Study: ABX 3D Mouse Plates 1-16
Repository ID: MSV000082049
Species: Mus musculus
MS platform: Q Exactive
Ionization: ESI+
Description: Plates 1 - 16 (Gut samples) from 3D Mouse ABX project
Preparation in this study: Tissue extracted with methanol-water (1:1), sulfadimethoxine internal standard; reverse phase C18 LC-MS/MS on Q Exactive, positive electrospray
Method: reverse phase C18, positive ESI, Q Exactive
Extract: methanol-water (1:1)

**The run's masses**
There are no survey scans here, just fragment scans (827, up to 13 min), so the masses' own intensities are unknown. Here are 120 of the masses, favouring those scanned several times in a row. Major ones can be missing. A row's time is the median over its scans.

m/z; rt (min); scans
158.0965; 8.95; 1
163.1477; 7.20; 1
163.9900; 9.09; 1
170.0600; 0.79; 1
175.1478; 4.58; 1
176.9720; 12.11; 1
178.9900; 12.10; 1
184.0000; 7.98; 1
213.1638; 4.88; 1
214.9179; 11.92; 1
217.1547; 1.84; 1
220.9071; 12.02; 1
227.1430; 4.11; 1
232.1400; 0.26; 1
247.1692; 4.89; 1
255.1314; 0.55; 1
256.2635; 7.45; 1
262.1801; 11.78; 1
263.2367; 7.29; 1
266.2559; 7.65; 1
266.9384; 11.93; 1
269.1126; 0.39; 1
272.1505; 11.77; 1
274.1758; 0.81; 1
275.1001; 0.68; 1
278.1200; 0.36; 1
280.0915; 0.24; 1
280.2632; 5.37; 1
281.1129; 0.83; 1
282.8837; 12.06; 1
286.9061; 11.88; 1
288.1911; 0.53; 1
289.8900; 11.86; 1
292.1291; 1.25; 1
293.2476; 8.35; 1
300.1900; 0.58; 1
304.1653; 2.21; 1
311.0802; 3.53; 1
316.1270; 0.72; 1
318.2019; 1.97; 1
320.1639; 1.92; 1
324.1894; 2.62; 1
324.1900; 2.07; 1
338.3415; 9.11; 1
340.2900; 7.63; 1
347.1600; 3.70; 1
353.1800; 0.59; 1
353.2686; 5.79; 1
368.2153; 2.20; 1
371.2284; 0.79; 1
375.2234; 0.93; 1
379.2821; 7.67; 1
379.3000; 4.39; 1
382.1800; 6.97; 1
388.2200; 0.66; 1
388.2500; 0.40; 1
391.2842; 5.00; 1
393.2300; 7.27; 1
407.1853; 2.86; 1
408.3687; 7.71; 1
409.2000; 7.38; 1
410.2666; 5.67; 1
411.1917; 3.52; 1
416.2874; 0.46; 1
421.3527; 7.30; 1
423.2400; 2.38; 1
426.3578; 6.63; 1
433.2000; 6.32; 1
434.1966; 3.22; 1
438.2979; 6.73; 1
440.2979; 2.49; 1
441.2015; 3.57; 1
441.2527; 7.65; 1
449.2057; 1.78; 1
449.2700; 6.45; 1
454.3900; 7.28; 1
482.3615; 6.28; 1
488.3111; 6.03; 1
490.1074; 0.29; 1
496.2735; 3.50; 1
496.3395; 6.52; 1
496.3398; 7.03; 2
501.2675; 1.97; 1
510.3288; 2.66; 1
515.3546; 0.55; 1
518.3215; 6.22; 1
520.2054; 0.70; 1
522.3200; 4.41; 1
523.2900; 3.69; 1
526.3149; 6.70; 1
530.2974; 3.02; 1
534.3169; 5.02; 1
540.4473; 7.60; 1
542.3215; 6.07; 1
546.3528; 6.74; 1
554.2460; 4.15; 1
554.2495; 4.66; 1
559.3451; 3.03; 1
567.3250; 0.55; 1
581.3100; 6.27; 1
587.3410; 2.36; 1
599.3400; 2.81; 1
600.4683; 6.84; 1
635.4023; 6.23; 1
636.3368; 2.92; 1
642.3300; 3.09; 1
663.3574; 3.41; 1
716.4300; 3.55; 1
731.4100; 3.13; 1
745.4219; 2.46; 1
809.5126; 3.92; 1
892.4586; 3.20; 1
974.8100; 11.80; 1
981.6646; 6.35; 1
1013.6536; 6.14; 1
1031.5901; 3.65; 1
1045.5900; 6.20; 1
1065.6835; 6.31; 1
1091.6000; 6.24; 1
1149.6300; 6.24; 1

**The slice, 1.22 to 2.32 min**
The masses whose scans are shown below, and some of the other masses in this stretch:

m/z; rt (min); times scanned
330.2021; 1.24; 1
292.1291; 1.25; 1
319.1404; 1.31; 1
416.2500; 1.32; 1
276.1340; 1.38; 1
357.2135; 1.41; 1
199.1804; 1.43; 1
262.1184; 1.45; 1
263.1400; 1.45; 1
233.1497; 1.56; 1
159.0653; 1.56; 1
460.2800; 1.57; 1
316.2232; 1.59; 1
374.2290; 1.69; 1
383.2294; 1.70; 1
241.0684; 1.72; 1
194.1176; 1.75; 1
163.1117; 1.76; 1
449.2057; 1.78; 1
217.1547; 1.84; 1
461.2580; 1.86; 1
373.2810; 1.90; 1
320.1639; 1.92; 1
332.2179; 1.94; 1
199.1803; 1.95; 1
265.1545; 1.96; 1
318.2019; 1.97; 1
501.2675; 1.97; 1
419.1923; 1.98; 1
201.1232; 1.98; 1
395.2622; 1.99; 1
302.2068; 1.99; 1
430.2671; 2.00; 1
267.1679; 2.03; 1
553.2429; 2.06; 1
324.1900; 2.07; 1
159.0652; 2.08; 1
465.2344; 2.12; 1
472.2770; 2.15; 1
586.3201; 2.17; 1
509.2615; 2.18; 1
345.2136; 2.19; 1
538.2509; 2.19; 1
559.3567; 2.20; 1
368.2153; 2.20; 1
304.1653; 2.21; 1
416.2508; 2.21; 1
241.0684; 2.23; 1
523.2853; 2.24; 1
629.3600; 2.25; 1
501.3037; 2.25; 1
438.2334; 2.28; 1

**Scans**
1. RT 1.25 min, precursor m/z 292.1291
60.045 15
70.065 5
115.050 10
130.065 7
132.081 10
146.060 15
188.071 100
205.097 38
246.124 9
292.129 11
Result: [M+H]+ of C14H17N3O4; probably NC(CO)C(=O)NC(Cc1c[nH]c2ccccc12)C(=O)O or a near isomer. Likely class: Carboxylic acids and derivatives.
Assigned peaks: 292.129: C14H18N3O4+ (precursor) | 246.124: C13H16N3O2+ | 205.097: C11H13N2O2+ | 188.071: C11H10NO2+ | 146.060: C9H8NO+ | 132.081: C9H10N+ | 130.065: C9H8N+ | 115.050: C4H7N2O2+ | 70.065: C4H8N+ | 60.045: C2H6NO+

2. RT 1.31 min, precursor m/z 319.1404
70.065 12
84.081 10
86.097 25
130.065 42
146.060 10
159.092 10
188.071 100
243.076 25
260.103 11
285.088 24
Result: [M+H]+ of C15H18N4O4; probably Asn-Trp, NC(=O)CC(N)C(=O)NC(Cc1c[nH]c2ccccc12)C(=O)O or a near isomer. Likely class: Carboxylic acids and derivatives.
Assigned peaks: 260.103: C13H14N3O3+ | 188.071: C11H10NO2+ | 159.092: C10H11N2+ | 146.060: C9H8NO+ | 130.065: C9H8N+ | 86.097: C5H12N+ | 84.081: C5H10N+ | 70.065: C4H8N+

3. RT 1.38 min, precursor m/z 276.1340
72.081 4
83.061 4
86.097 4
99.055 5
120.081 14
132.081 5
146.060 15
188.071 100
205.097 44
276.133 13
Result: [M+H]+ of C14H17N3O3; probably Alanyl-tryptophan, CC(N)C(=O)NC(Cc1c[nH]c2ccccc12)C(=O)O or a near isomer. Likely class: Carboxylic acids and derivatives.
Assigned peaks: 276.133: C14H18N3O3+ (precursor) | 205.097: C11H13N2O2+ | 188.071: C11H10NO2+ | 146.060: C9H8NO+ | 132.081: C9H10N+ | 120.081: C8H10N+ | 99.055: C4H7N2O+ | 72.081: C4H10N+

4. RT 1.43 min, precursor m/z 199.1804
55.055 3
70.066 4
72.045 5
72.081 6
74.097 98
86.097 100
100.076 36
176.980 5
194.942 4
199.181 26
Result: The ion is C11H23N2O+. This scan alone may not settle the call.
Assigned peaks: 199.181: C11H23N2O+ (precursor) | 100.076: C5H10NO+ | 86.097: C5H12N+ | 74.097: C4H12N+ | 72.081: C4H10N+ | 72.045: C3H6NO+ | 70.066: C4H8N+

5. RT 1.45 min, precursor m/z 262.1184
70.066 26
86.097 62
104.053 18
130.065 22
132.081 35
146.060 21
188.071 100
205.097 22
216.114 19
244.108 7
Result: [M+H]+ of C13H15N3O3; probably Glycyl-tryptophan, NCC(=O)NC(Cc1c[nH]c2ccccc12)C(=O)O or a near isomer. Likely class: Carboxylic acids and derivatives.
Assigned peaks: 244.108: C13H14N3O2+ | 205.097: C11H13N2O2+ | 188.071: C11H10NO2+ | 146.060: C9H8NO+ | 132.081: C9H10N+ | 130.065: C9H8N+ | 86.097: C5H12N+ | 70.066: C4H8N+

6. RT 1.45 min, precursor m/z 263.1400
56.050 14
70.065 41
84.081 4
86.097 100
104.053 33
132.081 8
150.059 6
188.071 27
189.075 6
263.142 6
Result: Small ions: 132.081 C9H10N+, 86.097 C5H12N+, 70.065 C4H8N+, 56.050 C3H6N+. Commonly read as 86.097 (leucine or isoleucine immonium), 70.065 (proline immonium), though other structures fit.

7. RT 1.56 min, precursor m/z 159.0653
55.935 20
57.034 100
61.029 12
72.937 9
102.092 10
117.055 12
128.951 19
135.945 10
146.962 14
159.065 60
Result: Ion formula probably C7H11O4+.
Possible structures (probability): Glyceryl diacetate, CC(=O)OCC(CO)OC(C)=O as [M+H-H2O]+: 0.28 | (3-acetyloxy-2-hydroxypropyl) acetate, CC(=O)OCC(O)COC(C)=O as [M+H-H2O]+: 0.06 | 2-acetyloxyprop-1-enyl acetate, CC(=O)OC=C(C)OC(C)=O as [M+H]+: 0.03 | other: 0.63
Assigned peaks: 159.065: C7H11O4+ (precursor) | 117.055: C5H9O3+ | 61.029: C2H5O2+ | 57.034: C3H5O+

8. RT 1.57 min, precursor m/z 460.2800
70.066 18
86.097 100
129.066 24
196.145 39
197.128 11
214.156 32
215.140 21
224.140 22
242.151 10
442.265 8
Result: Small ions: 129.066 C5H9N2O2+, 86.097 C5H12N+, 70.066 C4H8N+. Commonly read as 86.097 (leucine or isoleucine immonium), 70.066 (proline immonium), though other structures fit. Formula candidates: C25H38N3O5+ 0.48.

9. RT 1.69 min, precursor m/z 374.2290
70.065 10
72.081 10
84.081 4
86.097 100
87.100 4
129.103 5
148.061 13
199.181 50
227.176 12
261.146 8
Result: [M+H]+ of C17H31N3O6; a weak lead is Ile-Ile-Glu, CCC(C)C(N)C(=O)NC(C(=O)NC(CCC(=O)O)C(=O)O)C(C)CC or something close to it.
Possible structures for C17H31N3O6 [M+H]+ (probability): Ile-Ile-Glu, CCC(C)C(N)C(=O)NC(C(=O)NC(CCC(=O)O)C(=O)O)C(C)CC: 0.17 | Leu-Leu-Glu, CC(C)CC(N)C(=O)NC(CC(C)C)C(=O)NC(CCC(=O)O)C(=O)O: 0.10 | Ile-Leu-Glu, CCC(C)C(N)C(=O)NC(CC(C)C)C(=O)NC(CCC(=O)O)C(=O)O: 0.07 | Leu-Ile-Glu, CCC(C)C(NC(=O)C(N)CC(C)C)C(=O)NC(CCC(=O)O)C(=O)O: 0.05 | other: 0.61
Assigned peaks: 227.176: C12H23N2O2+ | 199.181: C11H23N2O+ | 148.061: C5H10NO4+ | 129.103: C6H13N2O+ | 86.097: C5H12N+ | 84.081: C5H10N+ | 72.081: C4H10N+ | 70.065: C4H8N+

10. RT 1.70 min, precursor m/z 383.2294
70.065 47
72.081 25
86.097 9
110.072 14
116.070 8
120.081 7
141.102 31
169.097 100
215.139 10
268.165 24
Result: Ion C18H31N4O5+, likely [M+H]+ of C18H30N4O5; structure open. Likely class: Polypeptides.
Possible structures for C18H30N4O5 [M+H]+ (probability): CC(N)C(=O)N1CCCC1C(=O)NC(C(=O)N1CCCC1C(=O)O)C(C)C (in silico): 0.20 | other: 0.80
Assigned peaks: 268.165: C13H22N3O3+ | 215.139: C10H19N2O3+ | 169.097: C8H13N2O2+ | 141.102: C7H13N2O+ | 120.081: C8H10N+ | 116.070: C5H10NO2+ | 110.072: C5H8N3+ | 86.097: C5H12N+ | 72.081: C4H10N+ | 70.065: C4H8N+

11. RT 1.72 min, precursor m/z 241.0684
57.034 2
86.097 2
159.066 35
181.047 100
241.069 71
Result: Likely triacetin, CC(=O)OCC(COC(C)=O)OC(C)=O (C9H14O6, [M+Na]+). Likely class: Glycerolipids.
Possible structures for C9H14O6 [M+Na]+ (probability): triacetin, CC(=O)OCC(COC(C)=O)OC(C)=O: 0.78 | other: 0.22
Assigned peaks: 241.069: C9H14NaO6+ (precursor) | 181.047: C7H10NaO4+ | 159.066: C7H11O4+

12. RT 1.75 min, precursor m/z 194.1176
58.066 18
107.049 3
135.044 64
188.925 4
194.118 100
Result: [M]+ of C11H16NO2; best candidate, uncertain: (4-carboxyphenyl)methyl-trimethylazanium, C[N+](C)(C)Cc1ccc(C(=O)O)cc1.
Possible structures for C11H16NO2 [M]+ (probability): (4-carboxyphenyl)methyl-trimethylazanium, C[N+](C)(C)Cc1ccc(C(=O)O)cc1: 0.58 | (3-carboxyphenyl)methyl-trimethylazanium, C[N+](C)(C)Cc1cccc(C(=O)O)c1: 0.06 | other: 0.36
Assigned peaks: 194.118: C11H16NO2+ (precursor) | 135.044: C8H7O2+ | 107.049: C7H7O+ | 58.066: C3H8N+

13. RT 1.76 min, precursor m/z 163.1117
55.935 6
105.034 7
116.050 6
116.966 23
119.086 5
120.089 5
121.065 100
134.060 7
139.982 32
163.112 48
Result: Ion C11H15O+, likely [M+H]+ of C11H14O; structure open.
Possible structures for C11H14O [M+H]+ (probability): 4'-Isopropylacetophenone, CC(=O)c1ccc(C(C)C)cc1: 0.44 | other: 0.56
Assigned peaks: 163.112: C11H15O+ (precursor) | 121.065: C8H9O+ | 119.086: C9H11+ | 105.034: C7H5O+

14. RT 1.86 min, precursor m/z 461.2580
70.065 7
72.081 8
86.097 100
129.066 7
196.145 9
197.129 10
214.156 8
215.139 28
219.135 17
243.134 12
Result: Small ions: 129.066 C5H9N2O2+, 86.097 C5H12N+, 72.081 C4H10N+, 70.065 C4H8N+. Commonly read as 86.097 (leucine or isoleucine immonium), though other structures fit.

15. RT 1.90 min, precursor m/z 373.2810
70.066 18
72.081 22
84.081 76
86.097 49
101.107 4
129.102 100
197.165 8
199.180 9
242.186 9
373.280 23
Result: [M+H]+ of C18H36N4O4; a weak lead is Lys-Ile-Leu, CCC(C)C(NC(=O)C(N)CCCCN)C(=O)NC(CC(C)C)C(=O)O or something close to it. Likely class: Polypeptides.
Assigned peaks: 373.280: C18H37N4O4+ (precursor) | 242.186: C12H24N3O2+ | 199.180: C11H23N2O+ | 197.165: C11H21N2O+ | 129.102: C6H13N2O+ | 101.107: C5H13N2+ | 86.097: C5H12N+ | 84.081: C5H10N+ | 72.081: C4H10N+ | 70.066: C4H8N+

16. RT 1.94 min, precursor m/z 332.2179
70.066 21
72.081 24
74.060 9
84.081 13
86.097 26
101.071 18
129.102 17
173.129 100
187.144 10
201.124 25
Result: Ion C15H30N3O5+, likely [M+H]+ of C15H29N3O5; structure open.
Possible structures for C15H29N3O5 [M+H]+ (probability): Thr-Val-Leu, CC(C)CC(NC(=O)C(NC(=O)C(N)C(C)O)C(C)C)C(=O)O: 0.20 | Thr-Val-Ile, CCC(C)C(NC(=O)C(NC(=O)C(N)C(C)O)C(C)C)C(=O)O: 0.14 | other: 0.66
Assigned peaks: 201.124: C9H17N2O3+ | 187.144: C9H19N2O2+ | 173.129: C8H17N2O2+ | 129.102: C6H13N2O+ | 101.071: C4H9N2O+ | 86.097: C5H12N+ | 84.081: C5H10N+ | 74.060: C3H8NO+ | 72.081: C4H10N+ | 70.066: C4H8N+

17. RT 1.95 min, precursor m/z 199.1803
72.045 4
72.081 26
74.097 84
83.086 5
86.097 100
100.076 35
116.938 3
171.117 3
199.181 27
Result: The ion is C11H23N2O+. This scan alone may not settle the call.
Assigned peaks: 199.181: C11H23N2O+ (precursor) | 100.076: C5H10NO+ | 86.097: C5H12N+ | 83.086: C6H11+ | 74.097: C4H12N+ | 72.081: C4H10N+

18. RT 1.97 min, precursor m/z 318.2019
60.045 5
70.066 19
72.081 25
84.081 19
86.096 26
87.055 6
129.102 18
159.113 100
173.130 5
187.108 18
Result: Ion C14H28N3O5+, likely [M+H]+ of C14H27N3O5; structure open. Likely class: Carboxylic acids and derivatives.
Possible structures for C14H27N3O5 [M+H]+ (probability): Ser-Val-Ile, CCC(C)C(NC(=O)C(NC(=O)C(N)CO)C(C)C)C(=O)O: 0.20 | Ser-Val-Leu, CC(C)CC(NC(=O)C(NC(=O)C(N)CO)C(C)C)C(=O)O: 0.15 | Ser-Leu-Val, CC(C)CC(NC(=O)C(N)CO)C(=O)NC(C(=O)O)C(C)C: 0.07 | other: 0.58
Assigned peaks: 187.108: C8H15N2O3+ | 159.113: C7H15N2O2+ | 129.102: C6H13N2O+ | 87.055: C3H7N2O+ | 86.096: C5H12N+ | 84.081: C5H10N+ | 72.081: C4H10N+ | 70.066: C4H8N+ | 60.045: C2H6NO+

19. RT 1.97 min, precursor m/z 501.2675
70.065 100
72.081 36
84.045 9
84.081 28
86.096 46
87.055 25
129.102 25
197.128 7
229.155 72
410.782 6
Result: Ion formula probably C21H37N6O8+.
Assigned peaks: 229.155: C11H21N2O3+ | 129.102: C6H13N2O+ | 87.055: C3H7N2O+ | 86.096: C5H12N+ | 84.081: C5H10N+ | 84.045: C4H6NO+ | 72.081: C4H10N+ | 70.065: C4H8N+

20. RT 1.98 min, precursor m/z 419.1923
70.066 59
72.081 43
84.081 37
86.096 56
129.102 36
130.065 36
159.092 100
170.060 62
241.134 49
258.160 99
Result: [M+H]+ of C20H26N4O6; a weak lead is CC(C)C(NC(=O)C(N)Cc1c[nH]c2ccccc12)C(=O)NC(CC(=O)O)C(=O)O or something close to it. Likely class: Polypeptides.
Assigned peaks: 258.160: C15H20N3O+ | 241.134: C15H17N2O+ | 170.060: C11H8NO+ | 159.092: C10H11N2+ | 130.065: C9H8N+ | 129.102: C6H13N2O+ | 86.096: C5H12N+ | 84.081: C5H10N+ | 72.081: C4H10N+ | 70.066: C4H8N+

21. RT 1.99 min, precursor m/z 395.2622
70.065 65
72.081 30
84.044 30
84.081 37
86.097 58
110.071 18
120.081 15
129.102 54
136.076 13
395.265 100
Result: Ion formula probably C20H35N4O4+.
Assigned peaks: 395.265: C20H35N4O4+ (precursor) | 136.076: C8H10NO+ | 129.102: C6H13N2O+ | 120.081: C8H10N+ | 110.071: C5H8N3+ | 86.097: C5H12N+ | 84.081: C5H10N+ | 84.044: C4H6NO+ | 72.081: C4H10N+ | 70.065: C4H8N+

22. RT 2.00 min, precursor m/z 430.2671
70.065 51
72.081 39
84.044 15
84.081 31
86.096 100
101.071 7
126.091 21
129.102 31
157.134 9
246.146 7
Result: Ion formula probably C19H36N5O6+.
Assigned peaks: 157.134: C8H17N2O+ | 129.102: C6H13N2O+ | 126.091: C7H12NO+ | 101.071: C4H9N2O+ | 86.096: C5H12N+ | 84.081: C5H10N+ | 84.044: C4H6NO+ | 72.081: C4H10N+ | 70.065: C4H8N+

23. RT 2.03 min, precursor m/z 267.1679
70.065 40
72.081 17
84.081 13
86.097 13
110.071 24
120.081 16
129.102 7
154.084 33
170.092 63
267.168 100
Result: Ion C12H24N2NaO3+, likely [M+Na]+ of C12H24N2O3; structure open.
Assigned peaks: 267.168: C12H24N2NaO3+ (precursor) | 154.084: C6H13NNaO2+ | 129.102: C6H13N2O+ | 120.081: C8H10N+ | 86.097: C5H12N+ | 84.081: C5H10N+ | 72.081: C4H10N+ | 70.065: C4H8N+

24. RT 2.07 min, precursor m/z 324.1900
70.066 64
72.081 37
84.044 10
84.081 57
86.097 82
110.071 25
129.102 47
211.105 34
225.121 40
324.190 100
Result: Ion formula probably C14H27N3NaO4+.
Assigned peaks: 324.190: C14H27N3NaO4+ (precursor) | 225.121: C9H18N2NaO3+ | 211.105: C8H16N2NaO3+ | 129.102: C6H13N2O+ | 110.071: C5H8N3+ | 86.097: C5H12N+ | 84.081: C5H10N+ | 84.044: C4H6NO+ | 72.081: C4H10N+ | 70.066: C4H8N+

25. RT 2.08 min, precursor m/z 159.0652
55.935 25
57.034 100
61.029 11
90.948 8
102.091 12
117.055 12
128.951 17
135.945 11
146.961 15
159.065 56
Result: Ion formula probably C7H11O4+.
Possible structures (probability): Glyceryl diacetate, CC(=O)OCC(CO)OC(C)=O as [M+H-H2O]+: 0.28 | (3-acetyloxy-2-hydroxypropyl) acetate, CC(=O)OCC(O)COC(C)=O as [M+H-H2O]+: 0.06 | 2-acetyloxyprop-1-enyl acetate, CC(=O)OC=C(C)OC(C)=O as [M+H]+: 0.03 | other: 0.63
Assigned peaks: 159.065: C7H11O4+ (precursor) | 117.055: C5H9O3+ | 61.029: C2H5O2+ | 57.034: C3H5O+

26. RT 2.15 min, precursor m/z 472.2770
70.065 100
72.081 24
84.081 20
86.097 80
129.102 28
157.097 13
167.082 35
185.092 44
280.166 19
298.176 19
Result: Ion C21H38N5O7+, likely [M+H]+ of C21H37N5O7; structure open. Likely class: Polypeptides.
Possible structures for C21H37N5O7 [M+H]+ (probability): CCC(C)C(NC(=O)C(CO)NC(=O)C1CCCN1)C(=O)NC(C(=O)NCC(=O)O)C(C)C (in silico): 0.10 | CC(C)CC(NC(=O)C(CO)NC(=O)C1CCCN1)C(=O)NC(C(=O)NCC(=O)O)C(C)C (in silico): 0.03 | other: 0.87
Assigned peaks: 298.176: C14H24N3O4+ | 280.166: C14H22N3O3+ | 185.092: C8H13N2O3+ | 167.082: C8H11N2O2+ | 157.097: C7H13N2O2+ | 129.102: C6H13N2O+ | 86.097: C5H12N+ | 84.081: C5H10N+ | 72.081: C4H10N+ | 70.065: C4H8N+

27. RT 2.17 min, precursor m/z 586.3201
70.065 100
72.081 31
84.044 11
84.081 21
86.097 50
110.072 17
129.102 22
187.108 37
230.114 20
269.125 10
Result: Ion C25H44N7O9+, likely [M+H]+ of C25H43N7O9; structure open. This scan alone may not settle the call.
Assigned peaks: 269.125: C11H17N4O4+ | 230.114: C9H16N3O4+ | 187.108: C8H15N2O3+ | 129.102: C6H13N2O+ | 110.072: C5H8N3+ | 86.097: C5H12N+ | 84.081: C5H10N+ | 84.044: C4H6NO+ | 72.081: C4H10N+ | 70.065: C4H8N+

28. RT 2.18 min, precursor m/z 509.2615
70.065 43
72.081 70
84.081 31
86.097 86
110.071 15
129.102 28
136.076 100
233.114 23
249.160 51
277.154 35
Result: Small ions: 136.076 C8H10NO+, 129.102 C6H13N2O+, 110.071 C5H8N3+, 86.097 C5H12N+, 84.081 C5H10N+, 72.081 C4H10N+, 70.065 C4H8N+. Commonly read as 136.076 (tyrosine immonium), 110.071 (histidine immonium), 86.097 (leucine or isoleucine immonium), though other structures fit.

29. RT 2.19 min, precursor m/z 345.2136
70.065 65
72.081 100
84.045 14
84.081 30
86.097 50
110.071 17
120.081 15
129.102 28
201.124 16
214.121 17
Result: Ion C15H29N4O5+, likely [M+H]+ of C15H28N4O5; structure open. Likely class: Polypeptides.
Possible structures for C15H28N4O5 [M+H]+ (probability): Val-Asn-Ile, CCC(C)C(NC(=O)C(CC(N)=O)NC(=O)C(N)C(C)C)C(=O)O: 0.15 | other: 0.85
Assigned peaks: 201.124: C9H17N2O3+ | 129.102: C6H13N2O+ | 120.081: C8H10N+ | 110.071: C5H8N3+ | 86.097: C5H12N+ | 84.081: C5H10N+ | 84.045: C4H6NO+ | 72.081: C4H10N+ | 70.065: C4H8N+

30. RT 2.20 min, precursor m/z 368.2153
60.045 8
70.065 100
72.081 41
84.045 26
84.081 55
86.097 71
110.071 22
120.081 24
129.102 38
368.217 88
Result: Ion C16H31N3NaO5+, likely [M+Na]+ of C16H31N3O5; structure open. This scan alone may not settle the call.
Assigned peaks: 368.217: C16H31N3NaO5+ (precursor) | 129.102: C6H13N2O+ | 120.081: C8H10N+ | 110.071: C5H8N3+ | 86.097: C5H12N+ | 84.081: C5H10N+ | 84.045: C4H6NO+ | 72.081: C4H10N+ | 70.065: C4H8N+ | 60.045: C2H6NO+

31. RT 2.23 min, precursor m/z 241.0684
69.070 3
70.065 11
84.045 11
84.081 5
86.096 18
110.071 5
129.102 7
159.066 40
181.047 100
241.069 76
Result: Mass differences fit C2H4O2 to 181.047. Small ions: 159.066 C7H11O4+, 110.071 C5H8N3+, 84.045 C4H6NO+, 70.065 C4H8N+.

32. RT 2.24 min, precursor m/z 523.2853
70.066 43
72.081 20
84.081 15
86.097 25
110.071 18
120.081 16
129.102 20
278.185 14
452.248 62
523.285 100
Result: Ion C22H40N6NaO7+, likely [M+Na]+ of C22H40N6O7; structure open.
Assigned peaks: 523.285: C22H40N6NaO7+ (precursor) | 452.248: C19H35N5NaO6+ | 278.185: C13H25N3NaO2+ | 129.102: C6H13N2O+ | 120.081: C8H10N+ | 110.071: C5H8N3+ | 86.097: C5H12N+ | 84.081: C5H10N+ | 72.081: C4H10N+ | 70.066: C4H8N+

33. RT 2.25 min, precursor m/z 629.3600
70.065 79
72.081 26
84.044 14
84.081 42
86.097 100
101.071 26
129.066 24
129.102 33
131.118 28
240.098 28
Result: Ion formula probably C27H49N8O9+. This scan alone may not settle the call.
Assigned peaks: 240.098: C10H14N3O4+ | 131.118: C6H15N2O+ | 129.102: C6H13N2O+ | 129.066: C5H9N2O2+ | 101.071: C4H9N2O+ | 86.097: C5H12N+ | 84.081: C5H10N+ | 84.044: C4H6NO+ | 72.081: C4H10N+ | 70.065: C4H8N+

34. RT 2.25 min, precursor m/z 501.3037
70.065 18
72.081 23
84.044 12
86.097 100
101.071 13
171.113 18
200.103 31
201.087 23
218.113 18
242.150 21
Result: Appears at about the same time as scan 32, and together they fit one molecule, C22H40N6O7, as [M+Na]+ there and [M+H]+ here. So this ion is probably C22H41N6O7+.
Assigned peaks: 242.150: C11H20N3O3+ | 218.113: C8H16N3O4+ | 201.087: C8H13N2O4+ | 200.103: C8H14N3O3+ | 171.113: C8H15N2O2+ | 101.071: C4H9N2O+ | 86.097: C5H12N+ | 84.044: C4H6NO+ | 72.081: C4H10N+ | 70.065: C4H8N+

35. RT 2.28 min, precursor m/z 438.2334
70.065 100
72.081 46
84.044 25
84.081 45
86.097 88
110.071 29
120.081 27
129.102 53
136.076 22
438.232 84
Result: Ion C18H33N5NaO6+, likely [M+Na]+ of C18H33N5O6; structure open.
Assigned peaks: 438.232: C18H33N5NaO6+ (precursor) | 136.076: C8H10NO+ | 129.102: C6H13N2O+ | 120.081: C8H10N+ | 110.071: C5H8N3+ | 86.097: C5H12N+ | 84.081: C5H10N+ | 84.044: C4H6NO+ | 72.081: C4H10N+ | 70.065: C4H8N+

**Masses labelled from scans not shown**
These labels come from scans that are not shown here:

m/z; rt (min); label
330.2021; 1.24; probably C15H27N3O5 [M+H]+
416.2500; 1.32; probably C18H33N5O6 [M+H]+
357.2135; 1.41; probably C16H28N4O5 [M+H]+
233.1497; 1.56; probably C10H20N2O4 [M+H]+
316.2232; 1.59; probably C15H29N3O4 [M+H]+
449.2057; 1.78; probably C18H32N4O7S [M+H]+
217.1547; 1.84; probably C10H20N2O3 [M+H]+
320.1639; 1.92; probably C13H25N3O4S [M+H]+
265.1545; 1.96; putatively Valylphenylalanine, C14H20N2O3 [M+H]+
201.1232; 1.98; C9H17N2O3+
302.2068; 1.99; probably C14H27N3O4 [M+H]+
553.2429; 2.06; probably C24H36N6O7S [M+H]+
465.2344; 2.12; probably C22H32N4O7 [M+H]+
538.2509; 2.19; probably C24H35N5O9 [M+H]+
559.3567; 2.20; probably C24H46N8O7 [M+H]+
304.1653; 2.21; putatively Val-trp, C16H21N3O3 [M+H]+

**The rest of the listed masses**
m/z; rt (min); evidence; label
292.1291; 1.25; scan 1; likely NC(CO)C(=O)NC(Cc1c[nH]c2ccccc12)C(=O)O or an isomer, C14H17N3O4 [M+H]+
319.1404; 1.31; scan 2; likely Asn-Trp or an isomer, C15H18N4O4 [M+H]+
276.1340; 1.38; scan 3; likely Alanyl-tryptophan or an isomer, C14H17N3O3 [M+H]+
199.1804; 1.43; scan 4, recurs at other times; probably C11H23N2O+ (perhaps background, or a peak's tail)
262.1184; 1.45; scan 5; likely Glycyl-tryptophan or an isomer, C13H15N3O3 [M+H]+
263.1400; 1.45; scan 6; unlabelled
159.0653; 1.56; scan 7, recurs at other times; tentatively C7H11O4+ (perhaps background, or a peak's tail)
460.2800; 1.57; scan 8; unlabelled
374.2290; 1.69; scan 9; tentatively Ile-Ile-Glu or an isomer, C17H31N3O6 [M+H]+
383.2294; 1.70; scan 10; probably C18H30N4O5 [M+H]+
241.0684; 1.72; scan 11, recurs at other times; likely triacetin, C9H14O6 [M+Na]+ (perhaps background, or a peak's tail)
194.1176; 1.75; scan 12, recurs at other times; tentatively (4-carboxyphenyl)methyl-trimethylazanium, C11H16NO2 [M]+, usually a lab contaminant (perhaps background, or a peak's tail)
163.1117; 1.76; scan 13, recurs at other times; probably C11H14O [M+H]+ (perhaps background, or a peak's tail)
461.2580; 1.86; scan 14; unlabelled
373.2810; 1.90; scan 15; tentatively Lys-Ile-Leu or an isomer, C18H36N4O4 [M+H]+
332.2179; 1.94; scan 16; probably C15H29N3O5 [M+H]+
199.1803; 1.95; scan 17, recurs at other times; probably C11H23N2O+ (perhaps background, or a peak's tail)
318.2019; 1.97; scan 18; probably C14H27N3O5 [M+H]+
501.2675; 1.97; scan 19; tentatively C21H37N6O8+
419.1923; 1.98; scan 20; tentatively CC(C)C(NC(=O)C(N)Cc1c[nH]c2ccccc12)C(=O)NC(CC(=O)O)C(=O)O or an isomer, C20H26N4O6 [M+H]+
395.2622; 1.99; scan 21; tentatively C20H35N4O4+
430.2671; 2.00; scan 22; tentatively C19H36N5O6+
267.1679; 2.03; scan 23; probably C12H24N2O3 [M+Na]+
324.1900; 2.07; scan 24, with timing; probably [M+Na]+ of the molecule that gives 302.2068 (C14H27N3O4)
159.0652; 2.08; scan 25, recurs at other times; tentatively C7H11O4+ (perhaps background, or a peak's tail)
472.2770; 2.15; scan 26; probably C21H37N5O7 [M+H]+
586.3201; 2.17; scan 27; probably C25H43N7O9 [M+H]+
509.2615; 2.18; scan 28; unlabelled
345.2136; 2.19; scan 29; probably C15H28N4O5 [M+H]+
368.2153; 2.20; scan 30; probably C16H31N3O5 [M+Na]+
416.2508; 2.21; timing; probably [M+H]+ of the molecule that gives 438.2334 (C18H33N5O6)
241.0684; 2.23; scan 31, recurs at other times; unlabelled (perhaps background, or a peak's tail)
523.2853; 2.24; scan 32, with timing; probably [M+Na]+ of the molecule that gives 501.3037 (C22H40N6O7)
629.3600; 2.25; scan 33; tentatively C27H49N8O9+
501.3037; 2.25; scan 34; probably C22H40N6O7 [M+H]+
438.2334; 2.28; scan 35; probably C18H33N5O6 [M+Na]+

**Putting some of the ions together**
- At 1.99 min, 2 masses probably come from one molecule, C14H27N3O4: 302.2068 [M+H]+ and 324.1900 [M+Na]+.
- At 2.25 min, 2 masses probably come from one molecule, C22H40N6O7: 501.3037 [M+H]+ and 523.2853 [M+Na]+.
- At 2.28 min, 2 masses probably come from one molecule, C18H33N5O6: 438.2334 [M+Na]+ and 416.2508 [M+H]+.